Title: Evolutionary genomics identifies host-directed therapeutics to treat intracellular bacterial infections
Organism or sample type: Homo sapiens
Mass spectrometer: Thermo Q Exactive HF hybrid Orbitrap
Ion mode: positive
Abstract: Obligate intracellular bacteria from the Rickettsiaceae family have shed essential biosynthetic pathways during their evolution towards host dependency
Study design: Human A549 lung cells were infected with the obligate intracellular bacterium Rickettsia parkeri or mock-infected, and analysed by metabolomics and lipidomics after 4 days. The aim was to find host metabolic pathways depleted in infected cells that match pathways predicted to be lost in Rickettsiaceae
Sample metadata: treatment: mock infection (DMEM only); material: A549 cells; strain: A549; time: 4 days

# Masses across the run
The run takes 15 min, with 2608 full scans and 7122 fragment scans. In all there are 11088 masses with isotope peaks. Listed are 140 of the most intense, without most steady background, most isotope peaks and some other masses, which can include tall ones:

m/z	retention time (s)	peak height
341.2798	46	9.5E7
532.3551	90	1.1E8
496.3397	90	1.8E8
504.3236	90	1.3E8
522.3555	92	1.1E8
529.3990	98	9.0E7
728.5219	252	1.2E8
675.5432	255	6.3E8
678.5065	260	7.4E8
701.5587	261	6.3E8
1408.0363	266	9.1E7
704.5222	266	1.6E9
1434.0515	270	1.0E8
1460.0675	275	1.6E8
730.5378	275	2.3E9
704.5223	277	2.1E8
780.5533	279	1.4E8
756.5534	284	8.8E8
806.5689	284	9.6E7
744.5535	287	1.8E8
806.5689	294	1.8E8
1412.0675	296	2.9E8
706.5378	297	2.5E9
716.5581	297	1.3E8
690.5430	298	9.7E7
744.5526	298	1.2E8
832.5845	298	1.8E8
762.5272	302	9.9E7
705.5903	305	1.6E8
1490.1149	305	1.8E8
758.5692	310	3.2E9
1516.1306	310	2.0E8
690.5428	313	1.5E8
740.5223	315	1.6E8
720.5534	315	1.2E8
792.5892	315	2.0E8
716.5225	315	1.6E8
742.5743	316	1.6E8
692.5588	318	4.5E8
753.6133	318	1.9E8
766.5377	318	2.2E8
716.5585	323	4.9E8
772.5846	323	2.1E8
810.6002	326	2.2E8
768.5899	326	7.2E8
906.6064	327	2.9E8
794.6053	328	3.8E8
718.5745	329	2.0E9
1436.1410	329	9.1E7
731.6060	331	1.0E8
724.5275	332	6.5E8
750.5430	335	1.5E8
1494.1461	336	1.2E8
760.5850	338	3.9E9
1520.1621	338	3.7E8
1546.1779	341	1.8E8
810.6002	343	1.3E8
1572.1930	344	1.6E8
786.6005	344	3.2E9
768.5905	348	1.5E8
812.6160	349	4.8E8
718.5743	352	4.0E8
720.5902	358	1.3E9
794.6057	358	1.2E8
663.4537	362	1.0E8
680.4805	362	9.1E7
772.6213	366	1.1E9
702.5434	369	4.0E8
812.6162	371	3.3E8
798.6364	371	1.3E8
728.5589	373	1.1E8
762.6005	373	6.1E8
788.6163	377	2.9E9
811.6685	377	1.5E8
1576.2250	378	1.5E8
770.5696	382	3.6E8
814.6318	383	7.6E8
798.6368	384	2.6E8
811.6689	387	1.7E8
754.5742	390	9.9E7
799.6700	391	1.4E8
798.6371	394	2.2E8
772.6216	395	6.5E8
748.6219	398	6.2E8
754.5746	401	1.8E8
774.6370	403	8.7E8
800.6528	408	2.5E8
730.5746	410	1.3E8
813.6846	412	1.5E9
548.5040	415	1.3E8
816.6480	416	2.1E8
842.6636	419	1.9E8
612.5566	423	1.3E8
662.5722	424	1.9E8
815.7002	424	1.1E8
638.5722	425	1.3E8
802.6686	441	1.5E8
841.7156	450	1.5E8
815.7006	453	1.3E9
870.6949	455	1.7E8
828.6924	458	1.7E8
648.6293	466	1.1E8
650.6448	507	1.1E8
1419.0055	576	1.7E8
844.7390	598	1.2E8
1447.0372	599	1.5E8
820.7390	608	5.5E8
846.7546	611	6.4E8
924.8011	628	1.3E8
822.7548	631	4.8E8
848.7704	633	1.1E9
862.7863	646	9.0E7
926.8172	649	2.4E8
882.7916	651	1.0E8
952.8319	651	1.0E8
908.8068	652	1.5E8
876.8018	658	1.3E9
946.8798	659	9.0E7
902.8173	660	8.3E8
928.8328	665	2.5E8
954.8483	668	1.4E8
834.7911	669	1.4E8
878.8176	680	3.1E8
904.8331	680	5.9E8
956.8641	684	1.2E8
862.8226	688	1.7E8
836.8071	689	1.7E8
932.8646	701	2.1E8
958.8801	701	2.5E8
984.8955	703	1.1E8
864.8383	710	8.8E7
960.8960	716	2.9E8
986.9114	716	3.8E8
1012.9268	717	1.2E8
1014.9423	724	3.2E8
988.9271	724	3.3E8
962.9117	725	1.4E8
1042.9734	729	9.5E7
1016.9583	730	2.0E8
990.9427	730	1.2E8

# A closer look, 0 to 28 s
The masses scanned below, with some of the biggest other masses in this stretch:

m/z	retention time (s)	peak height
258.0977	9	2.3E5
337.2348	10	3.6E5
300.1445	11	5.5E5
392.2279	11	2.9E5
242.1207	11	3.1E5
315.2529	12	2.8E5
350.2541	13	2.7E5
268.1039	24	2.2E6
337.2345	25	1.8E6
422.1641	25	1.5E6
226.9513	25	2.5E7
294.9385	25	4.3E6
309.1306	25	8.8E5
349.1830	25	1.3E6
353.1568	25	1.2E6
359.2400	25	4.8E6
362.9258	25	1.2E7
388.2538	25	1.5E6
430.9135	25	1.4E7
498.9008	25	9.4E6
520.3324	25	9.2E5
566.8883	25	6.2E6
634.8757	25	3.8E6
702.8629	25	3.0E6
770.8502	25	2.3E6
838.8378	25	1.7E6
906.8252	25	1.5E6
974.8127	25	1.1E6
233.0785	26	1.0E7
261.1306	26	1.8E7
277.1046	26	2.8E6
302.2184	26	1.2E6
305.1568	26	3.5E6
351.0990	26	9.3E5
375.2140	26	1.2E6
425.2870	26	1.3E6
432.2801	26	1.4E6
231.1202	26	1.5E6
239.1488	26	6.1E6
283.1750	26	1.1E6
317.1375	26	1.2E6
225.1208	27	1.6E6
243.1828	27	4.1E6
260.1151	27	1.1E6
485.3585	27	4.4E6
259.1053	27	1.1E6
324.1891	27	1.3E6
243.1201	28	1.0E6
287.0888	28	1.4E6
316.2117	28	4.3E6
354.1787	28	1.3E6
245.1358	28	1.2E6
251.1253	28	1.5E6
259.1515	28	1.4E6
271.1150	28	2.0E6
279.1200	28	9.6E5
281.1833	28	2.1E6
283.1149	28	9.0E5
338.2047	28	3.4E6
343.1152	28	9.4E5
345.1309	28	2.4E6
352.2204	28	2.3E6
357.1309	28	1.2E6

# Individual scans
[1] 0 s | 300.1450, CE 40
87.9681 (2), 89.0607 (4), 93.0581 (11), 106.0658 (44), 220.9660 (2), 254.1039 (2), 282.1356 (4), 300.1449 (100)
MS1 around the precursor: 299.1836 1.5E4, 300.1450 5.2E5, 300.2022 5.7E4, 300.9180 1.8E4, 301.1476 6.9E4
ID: Ranked ion formulas (unconfirmed): C14H22NO6+ 0.76. Top candidate: [M+H]+ of C14H21NO6. Assuming C14H22NO6+: fragments: 282.1356 C14H20NO5+, 254.1039 C12H16NO5+, 106.0658 C7H8N+, 89.0607 C4H9O2+. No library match.

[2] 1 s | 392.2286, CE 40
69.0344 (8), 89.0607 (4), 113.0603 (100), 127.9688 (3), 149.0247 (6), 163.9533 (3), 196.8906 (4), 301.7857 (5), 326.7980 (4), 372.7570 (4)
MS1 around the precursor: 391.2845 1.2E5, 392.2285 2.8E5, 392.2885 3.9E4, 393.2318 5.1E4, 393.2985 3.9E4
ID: [M+NH4]+ of C18H30O8; a weak lead is C=C(C)C(=O)OCCOCCOCCOCCOCCOC(=O)C(=C)C or something close to it.
Ranked candidates for C18H30O8 [M+NH4]+: C=C(C)C(=O)OCCOCCOCCOCCOCCOC(=O)C(=C)C 37% | not listed 63%

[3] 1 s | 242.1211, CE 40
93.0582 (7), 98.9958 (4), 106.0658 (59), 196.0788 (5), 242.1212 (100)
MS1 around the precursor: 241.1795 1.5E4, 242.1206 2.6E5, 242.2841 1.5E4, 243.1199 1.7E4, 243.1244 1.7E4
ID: Best ion formula, uncertain: C12H20NO2S+. A better scan would help confirm this.

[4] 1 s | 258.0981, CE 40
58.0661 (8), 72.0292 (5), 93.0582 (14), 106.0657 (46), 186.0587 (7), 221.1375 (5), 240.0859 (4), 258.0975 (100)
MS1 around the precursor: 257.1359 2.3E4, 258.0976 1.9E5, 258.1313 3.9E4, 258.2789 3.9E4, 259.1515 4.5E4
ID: Fragments with one fitting formula: 106.0657 C7H8N+. Ranked ion formulas (unconfirmed): C11H16NO6+ 0.63. Top candidate: [M+H]+ of C11H15NO6. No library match.

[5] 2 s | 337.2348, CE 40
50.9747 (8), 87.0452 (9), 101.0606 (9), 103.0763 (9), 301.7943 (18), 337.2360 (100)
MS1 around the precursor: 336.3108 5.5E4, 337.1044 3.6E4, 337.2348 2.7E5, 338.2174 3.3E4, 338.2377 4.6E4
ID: The ion is C18H34NaO4+. This ion alone may not settle the call.

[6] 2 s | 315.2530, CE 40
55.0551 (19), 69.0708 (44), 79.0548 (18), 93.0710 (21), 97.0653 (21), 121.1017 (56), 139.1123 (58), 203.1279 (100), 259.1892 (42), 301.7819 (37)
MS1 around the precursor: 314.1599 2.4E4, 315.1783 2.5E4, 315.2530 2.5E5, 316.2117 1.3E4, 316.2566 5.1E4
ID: [M+H]+ of C18H34O4; best candidate, uncertain: Dibutyl sebacate, CCCCOC(=O)CCCCCCCCC(=O)OCCCC. Class: Fatty Acyls.
Ranked candidates for C18H34O4 [M+H]+: Dibutyl sebacate, CCCCOC(=O)CCCCCCCCC(=O)OCCCC 67% | 1-O-butyl 10-O-(2-methylpropyl) decanedioate, CCCCOC(=O)CCCCCCCCC(=O)OCC(C)C 4% | not listed 29%

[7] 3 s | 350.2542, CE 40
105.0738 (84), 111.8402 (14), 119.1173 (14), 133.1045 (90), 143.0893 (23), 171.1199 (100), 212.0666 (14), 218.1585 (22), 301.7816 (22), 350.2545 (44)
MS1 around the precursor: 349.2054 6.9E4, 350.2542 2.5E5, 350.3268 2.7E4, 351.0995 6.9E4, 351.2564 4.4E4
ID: Best ion formula, uncertain: C17H36NO6+. This ion alone may not settle the call. Some main peaks are unassigned, so the spectrum may be mixed.

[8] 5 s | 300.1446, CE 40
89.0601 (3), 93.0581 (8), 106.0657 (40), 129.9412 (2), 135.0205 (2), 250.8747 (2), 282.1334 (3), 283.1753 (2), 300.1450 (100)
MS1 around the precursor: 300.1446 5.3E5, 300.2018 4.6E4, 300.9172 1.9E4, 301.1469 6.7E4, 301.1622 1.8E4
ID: Fragments with one fitting formula: 106.0657 C7H8N+, 89.0601 C4H9O2+. Ranked ion formulas (unconfirmed): C14H22NO6+ 0.87. Top candidate: [M+H]+ of C14H21NO6. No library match.

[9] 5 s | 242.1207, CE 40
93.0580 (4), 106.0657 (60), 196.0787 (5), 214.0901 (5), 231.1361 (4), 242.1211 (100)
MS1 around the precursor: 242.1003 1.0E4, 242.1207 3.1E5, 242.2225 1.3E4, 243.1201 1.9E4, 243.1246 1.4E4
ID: Best ion formula, uncertain: C12H20NO2S+. A better scan would help confirm this.

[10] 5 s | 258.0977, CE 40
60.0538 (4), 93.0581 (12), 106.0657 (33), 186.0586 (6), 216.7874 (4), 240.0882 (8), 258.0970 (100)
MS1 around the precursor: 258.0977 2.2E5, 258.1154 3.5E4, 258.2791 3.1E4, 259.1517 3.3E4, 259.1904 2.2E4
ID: Mass differences fit H2O to 240.0882. Ranked ion formulas (unconfirmed): C11H16NO6+ 0.86. Top candidate: [M+H]+ of C11H15NO6. Assuming C11H16NO6+: assigned product ions: 240.0882 C11H14NO5+, 106.0657 C7H8N+. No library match.

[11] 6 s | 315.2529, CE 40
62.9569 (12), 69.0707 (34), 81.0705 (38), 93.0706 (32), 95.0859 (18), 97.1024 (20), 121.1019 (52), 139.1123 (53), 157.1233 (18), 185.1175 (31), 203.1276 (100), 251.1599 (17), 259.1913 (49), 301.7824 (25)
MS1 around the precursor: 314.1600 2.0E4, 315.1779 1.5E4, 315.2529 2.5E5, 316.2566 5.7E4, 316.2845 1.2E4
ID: Mass differences fit C4H8 to 259.1913. Likely Dibutyl sebacate, CCCCOC(=O)CCCCCCCCC(=O)OCCCC (C18H34O4, [M+H]+).
Ranked candidates for C18H34O4 [M+H]+: Dibutyl sebacate, CCCCOC(=O)CCCCCCCCC(=O)OCCCC 87% | not listed 13%

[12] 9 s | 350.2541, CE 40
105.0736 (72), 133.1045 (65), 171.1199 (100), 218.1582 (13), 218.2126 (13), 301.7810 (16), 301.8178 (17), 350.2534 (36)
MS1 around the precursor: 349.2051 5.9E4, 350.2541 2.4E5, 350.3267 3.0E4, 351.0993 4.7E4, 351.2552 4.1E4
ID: Mass differences fit C5H8O4 to 218.2126. Best ion formula, uncertain: C17H36NO6+. This ion alone may not settle the call. Some main peaks are unassigned, so the spectrum may be mixed.

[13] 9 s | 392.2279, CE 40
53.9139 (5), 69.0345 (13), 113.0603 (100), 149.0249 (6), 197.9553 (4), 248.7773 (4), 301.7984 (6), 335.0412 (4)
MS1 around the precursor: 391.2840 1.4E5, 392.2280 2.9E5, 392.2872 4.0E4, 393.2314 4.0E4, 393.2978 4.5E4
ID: Assigned product ions: 149.0249 C8H5O3+, 113.0603 C6H9O2+, 69.0345 C4H5O+. [M+NH4]+ of C18H30O8; a weak lead is C=C(C)C(=O)OCCOCCOCCOCCOCCOC(=O)C(=C)C or something close to it.
Ranked candidates for C18H30O8 [M+NH4]+: C=C(C)C(=O)OCCOCCOCCOCCOCCOC(=O)C(=C)C 37% | not listed 63%

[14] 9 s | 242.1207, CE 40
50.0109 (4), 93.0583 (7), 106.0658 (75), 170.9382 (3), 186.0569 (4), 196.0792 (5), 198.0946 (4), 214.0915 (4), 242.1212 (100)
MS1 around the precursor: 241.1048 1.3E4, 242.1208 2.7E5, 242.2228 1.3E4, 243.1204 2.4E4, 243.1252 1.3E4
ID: Best ion formula, uncertain: C12H20NO2S+. A better scan would help confirm this.

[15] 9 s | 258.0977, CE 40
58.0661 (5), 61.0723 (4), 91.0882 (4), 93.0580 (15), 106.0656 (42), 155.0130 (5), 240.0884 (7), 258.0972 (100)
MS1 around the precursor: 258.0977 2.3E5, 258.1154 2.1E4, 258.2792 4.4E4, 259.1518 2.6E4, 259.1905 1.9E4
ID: Mass differences fit H2O to 240.0884. Ranked ion formulas (unconfirmed): C11H16NO6+ 0.86. Top candidate: [M+H]+ of C11H15NO6. Assuming C11H16NO6+: assigned ions: 240.0884 C11H14NO5+, 106.0656 C7H8N+, 58.0661 C3H8N+. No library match.

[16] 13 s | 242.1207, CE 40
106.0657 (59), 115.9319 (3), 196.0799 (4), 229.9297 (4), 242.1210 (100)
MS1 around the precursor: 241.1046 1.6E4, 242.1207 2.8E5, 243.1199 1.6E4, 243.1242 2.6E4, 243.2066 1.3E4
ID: Best ion formula, uncertain: C12H20NO2S+.

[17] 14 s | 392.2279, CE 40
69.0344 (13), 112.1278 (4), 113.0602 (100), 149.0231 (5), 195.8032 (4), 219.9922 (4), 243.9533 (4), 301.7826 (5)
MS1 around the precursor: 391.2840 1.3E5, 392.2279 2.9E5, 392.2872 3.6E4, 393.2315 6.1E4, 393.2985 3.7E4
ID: [M+NH4]+ of C18H30O8; a weak lead is C=C(C)C(=O)OCCOCCOCCOCCOCCOC(=O)C(=C)C or something close to it.
Ranked candidates for C18H30O8 [M+NH4]+: C=C(C)C(=O)OCCOCCOCCOCCOCCOC(=O)C(=C)C 37% | not listed 63%

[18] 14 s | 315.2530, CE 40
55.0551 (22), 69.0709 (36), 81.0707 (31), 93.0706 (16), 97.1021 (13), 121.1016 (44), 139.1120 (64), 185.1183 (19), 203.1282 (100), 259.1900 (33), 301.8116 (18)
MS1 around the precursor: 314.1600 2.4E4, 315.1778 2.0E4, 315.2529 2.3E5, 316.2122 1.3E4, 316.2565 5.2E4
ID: [M+H]+ of C18H34O4; best candidate, uncertain: Dibutyl sebacate, CCCCOC(=O)CCCCCCCCC(=O)OCCCC. Class: Fatty Acyls.
Ranked candidates for C18H34O4 [M+H]+: Dibutyl sebacate, CCCCOC(=O)CCCCCCCCC(=O)OCCCC 69% | 1-O-butyl 10-O-(2-methylpropyl) decanedioate, CCCCOC(=O)CCCCCCCCC(=O)OCC(C)C 4% | not listed 27%

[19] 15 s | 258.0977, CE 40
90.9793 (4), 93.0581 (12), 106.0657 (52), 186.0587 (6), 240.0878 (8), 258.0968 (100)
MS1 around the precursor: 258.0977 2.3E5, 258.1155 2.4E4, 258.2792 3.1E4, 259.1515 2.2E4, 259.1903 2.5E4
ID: Mass differences fit H2O to 240.0878. Fragments with one fitting formula: 106.0657 C7H8N+. Ranked ion formulas (unconfirmed): C11H16NO6+ 0.85. Top candidate: [M+H]+ of C11H15NO6. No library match.

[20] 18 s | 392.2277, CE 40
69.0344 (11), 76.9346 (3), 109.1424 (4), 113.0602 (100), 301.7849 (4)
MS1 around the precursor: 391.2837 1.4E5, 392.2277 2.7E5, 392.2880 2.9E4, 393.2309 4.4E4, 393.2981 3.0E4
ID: Assigned product ions: 113.0602 C6H9O2+, 69.0344 C4H5O+. [M+NH4]+ of C18H30O8; a weak lead is C=C(C)C(=O)OCCOCCOCCOCCOCCOC(=O)C(=C)C or something close to it.
Ranked candidates for C18H30O8 [M+NH4]+: C=C(C)C(=O)OCCOCCOCCOCCOCCOC(=O)C(=C)C 37% | not listed 63%

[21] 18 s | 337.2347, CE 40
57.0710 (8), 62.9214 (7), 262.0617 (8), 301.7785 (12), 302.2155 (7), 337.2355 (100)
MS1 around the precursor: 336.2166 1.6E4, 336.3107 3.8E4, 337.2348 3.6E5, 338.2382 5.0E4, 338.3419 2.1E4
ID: The ion is C18H34NaO4+. This ion alone may not settle the call.

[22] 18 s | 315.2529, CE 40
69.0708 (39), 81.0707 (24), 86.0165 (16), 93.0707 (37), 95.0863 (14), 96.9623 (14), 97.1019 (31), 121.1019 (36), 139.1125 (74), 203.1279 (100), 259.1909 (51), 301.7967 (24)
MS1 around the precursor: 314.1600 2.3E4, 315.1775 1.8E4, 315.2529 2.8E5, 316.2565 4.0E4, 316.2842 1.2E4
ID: Mass differences fit C4H8 to 259.1909. [M+H]+ of C18H34O4; best candidate, uncertain: Dibutyl sebacate, CCCCOC(=O)CCCCCCCCC(=O)OCCCC.
Ranked candidates for C18H34O4 [M+H]+: Dibutyl sebacate, CCCCOC(=O)CCCCCCCCC(=O)OCCCC 68% | 1-O-butyl 10-O-(2-methylpropyl) decanedioate, CCCCOC(=O)CCCCCCCCC(=O)OCC(C)C 4% | not listed 28%

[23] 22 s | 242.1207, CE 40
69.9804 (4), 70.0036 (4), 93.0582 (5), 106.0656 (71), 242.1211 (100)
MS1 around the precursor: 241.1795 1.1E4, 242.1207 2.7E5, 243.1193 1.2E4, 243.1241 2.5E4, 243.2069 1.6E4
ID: Best ion formula, uncertain: C12H20NO2S+.

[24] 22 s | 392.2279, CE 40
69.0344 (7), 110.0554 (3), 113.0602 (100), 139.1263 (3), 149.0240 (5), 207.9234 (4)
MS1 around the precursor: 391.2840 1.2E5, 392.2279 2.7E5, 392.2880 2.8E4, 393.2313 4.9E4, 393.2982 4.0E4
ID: Fragment formulas: 149.0240 C8H5O3+, 113.0602 C6H9O2+, 69.0344 C4H5O+. [M+NH4]+ of C18H30O8; a weak lead is C=C(C)C(=O)OCCOCCOCCOCCOCCOC(=O)C(=C)C or something close to it.
Ranked candidates for C18H30O8 [M+NH4]+: C=C(C)C(=O)OCCOCCOCCOCCOCCOC(=O)C(=C)C 37% | not listed 63%

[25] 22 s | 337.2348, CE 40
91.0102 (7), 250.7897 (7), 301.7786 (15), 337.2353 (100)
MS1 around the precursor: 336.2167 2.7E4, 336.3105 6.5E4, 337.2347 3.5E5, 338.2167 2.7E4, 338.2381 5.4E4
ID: The ion is C18H34NaO4+. This ion alone may not settle the call.

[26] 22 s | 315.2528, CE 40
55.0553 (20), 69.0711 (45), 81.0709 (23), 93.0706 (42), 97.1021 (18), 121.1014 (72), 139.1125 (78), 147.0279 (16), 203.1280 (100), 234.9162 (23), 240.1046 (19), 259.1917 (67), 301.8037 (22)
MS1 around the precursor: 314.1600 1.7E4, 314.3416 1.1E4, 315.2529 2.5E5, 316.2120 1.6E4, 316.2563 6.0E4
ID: Mass differences fit C4H8 to 259.1917. [M+H]+ of C18H34O4; best candidate, uncertain: Dibutyl sebacate, CCCCOC(=O)CCCCCCCCC(=O)OCCCC.
Ranked candidates for C18H34O4 [M+H]+: Dibutyl sebacate, CCCCOC(=O)CCCCCCCCC(=O)OCCCC 68% | 1-O-butyl 10-O-(2-methylpropyl) decanedioate, CCCCOC(=O)CCCCCCCCC(=O)OCC(C)C 4% | not listed 28%

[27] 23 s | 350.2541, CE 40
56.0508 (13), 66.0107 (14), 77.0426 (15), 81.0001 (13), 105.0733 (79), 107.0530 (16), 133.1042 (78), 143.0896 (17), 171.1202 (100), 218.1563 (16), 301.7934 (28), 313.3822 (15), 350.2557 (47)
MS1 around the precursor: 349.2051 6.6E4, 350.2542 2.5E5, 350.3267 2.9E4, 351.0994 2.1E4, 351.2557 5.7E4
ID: Best ion formula, uncertain: C17H36NO6+. This ion alone may not settle the call. Some main peaks are unassigned, so the spectrum may be mixed.

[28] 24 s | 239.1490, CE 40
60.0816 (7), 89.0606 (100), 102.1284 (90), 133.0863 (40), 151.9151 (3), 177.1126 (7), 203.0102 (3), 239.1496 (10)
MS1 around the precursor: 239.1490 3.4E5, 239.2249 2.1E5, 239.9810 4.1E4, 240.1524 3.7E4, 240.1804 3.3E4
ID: Likely pentaethylene glycol, OCCOCCOCCOCCOCCO (C10H22O6, [M+H]+).
Ranked candidates for C10H22O6 [M+H]+: pentaethylene glycol, OCCOCCOCCOCCOCCO 72% | not listed 28%

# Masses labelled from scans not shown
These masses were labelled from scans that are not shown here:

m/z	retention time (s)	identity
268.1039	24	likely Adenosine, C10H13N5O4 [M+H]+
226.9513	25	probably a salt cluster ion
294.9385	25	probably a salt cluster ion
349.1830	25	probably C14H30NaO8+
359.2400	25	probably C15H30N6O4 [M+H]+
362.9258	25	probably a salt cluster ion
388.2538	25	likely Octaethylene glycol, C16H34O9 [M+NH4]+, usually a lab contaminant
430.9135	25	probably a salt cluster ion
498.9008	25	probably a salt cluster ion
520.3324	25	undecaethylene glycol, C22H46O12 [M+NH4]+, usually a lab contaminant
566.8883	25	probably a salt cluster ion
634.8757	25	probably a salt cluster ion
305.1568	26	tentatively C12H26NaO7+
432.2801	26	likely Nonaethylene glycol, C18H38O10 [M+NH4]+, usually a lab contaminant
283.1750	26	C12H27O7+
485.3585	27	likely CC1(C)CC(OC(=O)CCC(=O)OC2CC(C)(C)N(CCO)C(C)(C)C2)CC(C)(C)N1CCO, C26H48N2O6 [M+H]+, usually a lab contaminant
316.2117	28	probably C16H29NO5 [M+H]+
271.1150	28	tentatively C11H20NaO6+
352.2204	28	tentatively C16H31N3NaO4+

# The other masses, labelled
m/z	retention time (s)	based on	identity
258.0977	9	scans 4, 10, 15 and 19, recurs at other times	not assigned (perhaps background, or a peak's tail)
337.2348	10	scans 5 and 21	probably C18H34NaO4+
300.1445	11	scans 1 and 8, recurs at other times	not assigned (perhaps background, or a peak's tail)
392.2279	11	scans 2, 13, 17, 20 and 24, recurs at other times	tentatively C=C(C)C(=O)OCCOCCOCCOCCOCCOC(=O)C(=C)C or an isomer, C18H30O8 [M+NH4]+, usually a lab contaminant (perhaps background, or a peak's tail)
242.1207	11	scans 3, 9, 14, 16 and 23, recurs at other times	tentatively C12H20NO2S+ (perhaps background, or a peak's tail)
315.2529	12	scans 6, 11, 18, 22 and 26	likely Dibutyl sebacate, C18H34O4 [M+H]+, usually a lab contaminant
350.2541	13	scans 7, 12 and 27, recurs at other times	tentatively C17H36NO6+ (the spectrum may be mixed) (perhaps background, or a peak's tail)
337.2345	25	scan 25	probably C18H34NaO4+
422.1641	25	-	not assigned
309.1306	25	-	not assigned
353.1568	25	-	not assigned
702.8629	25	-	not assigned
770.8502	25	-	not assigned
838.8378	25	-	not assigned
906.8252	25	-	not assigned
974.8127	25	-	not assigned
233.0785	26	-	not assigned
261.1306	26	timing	probably [M+Na]+ of the molecule that gives 239.1488 (likely pentaethylene glycol), usually a lab contaminant
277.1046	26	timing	probably [M+K]+ of the molecule that gives 239.1488 (likely pentaethylene glycol), usually a lab contaminant
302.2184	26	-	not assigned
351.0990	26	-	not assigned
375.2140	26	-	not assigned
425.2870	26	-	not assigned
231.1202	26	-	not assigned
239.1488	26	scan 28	likely pentaethylene glycol, C10H22O6 [M+H]+, usually a lab contaminant
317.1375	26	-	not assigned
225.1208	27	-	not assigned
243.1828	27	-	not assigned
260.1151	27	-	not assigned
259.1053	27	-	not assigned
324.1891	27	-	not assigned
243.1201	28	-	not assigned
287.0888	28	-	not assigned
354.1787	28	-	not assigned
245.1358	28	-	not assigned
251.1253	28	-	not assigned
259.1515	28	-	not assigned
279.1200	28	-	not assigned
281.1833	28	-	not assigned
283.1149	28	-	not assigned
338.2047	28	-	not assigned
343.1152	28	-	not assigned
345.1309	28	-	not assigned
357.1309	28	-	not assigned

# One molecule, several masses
- At 26 s, 3 masses probably come from one molecule, likely pentaethylene glycol (C10H22O6), usually a lab contaminant: 239.1488 [M+H]+, 261.1306 [M+Na]+ and 277.1046 [M+K]+.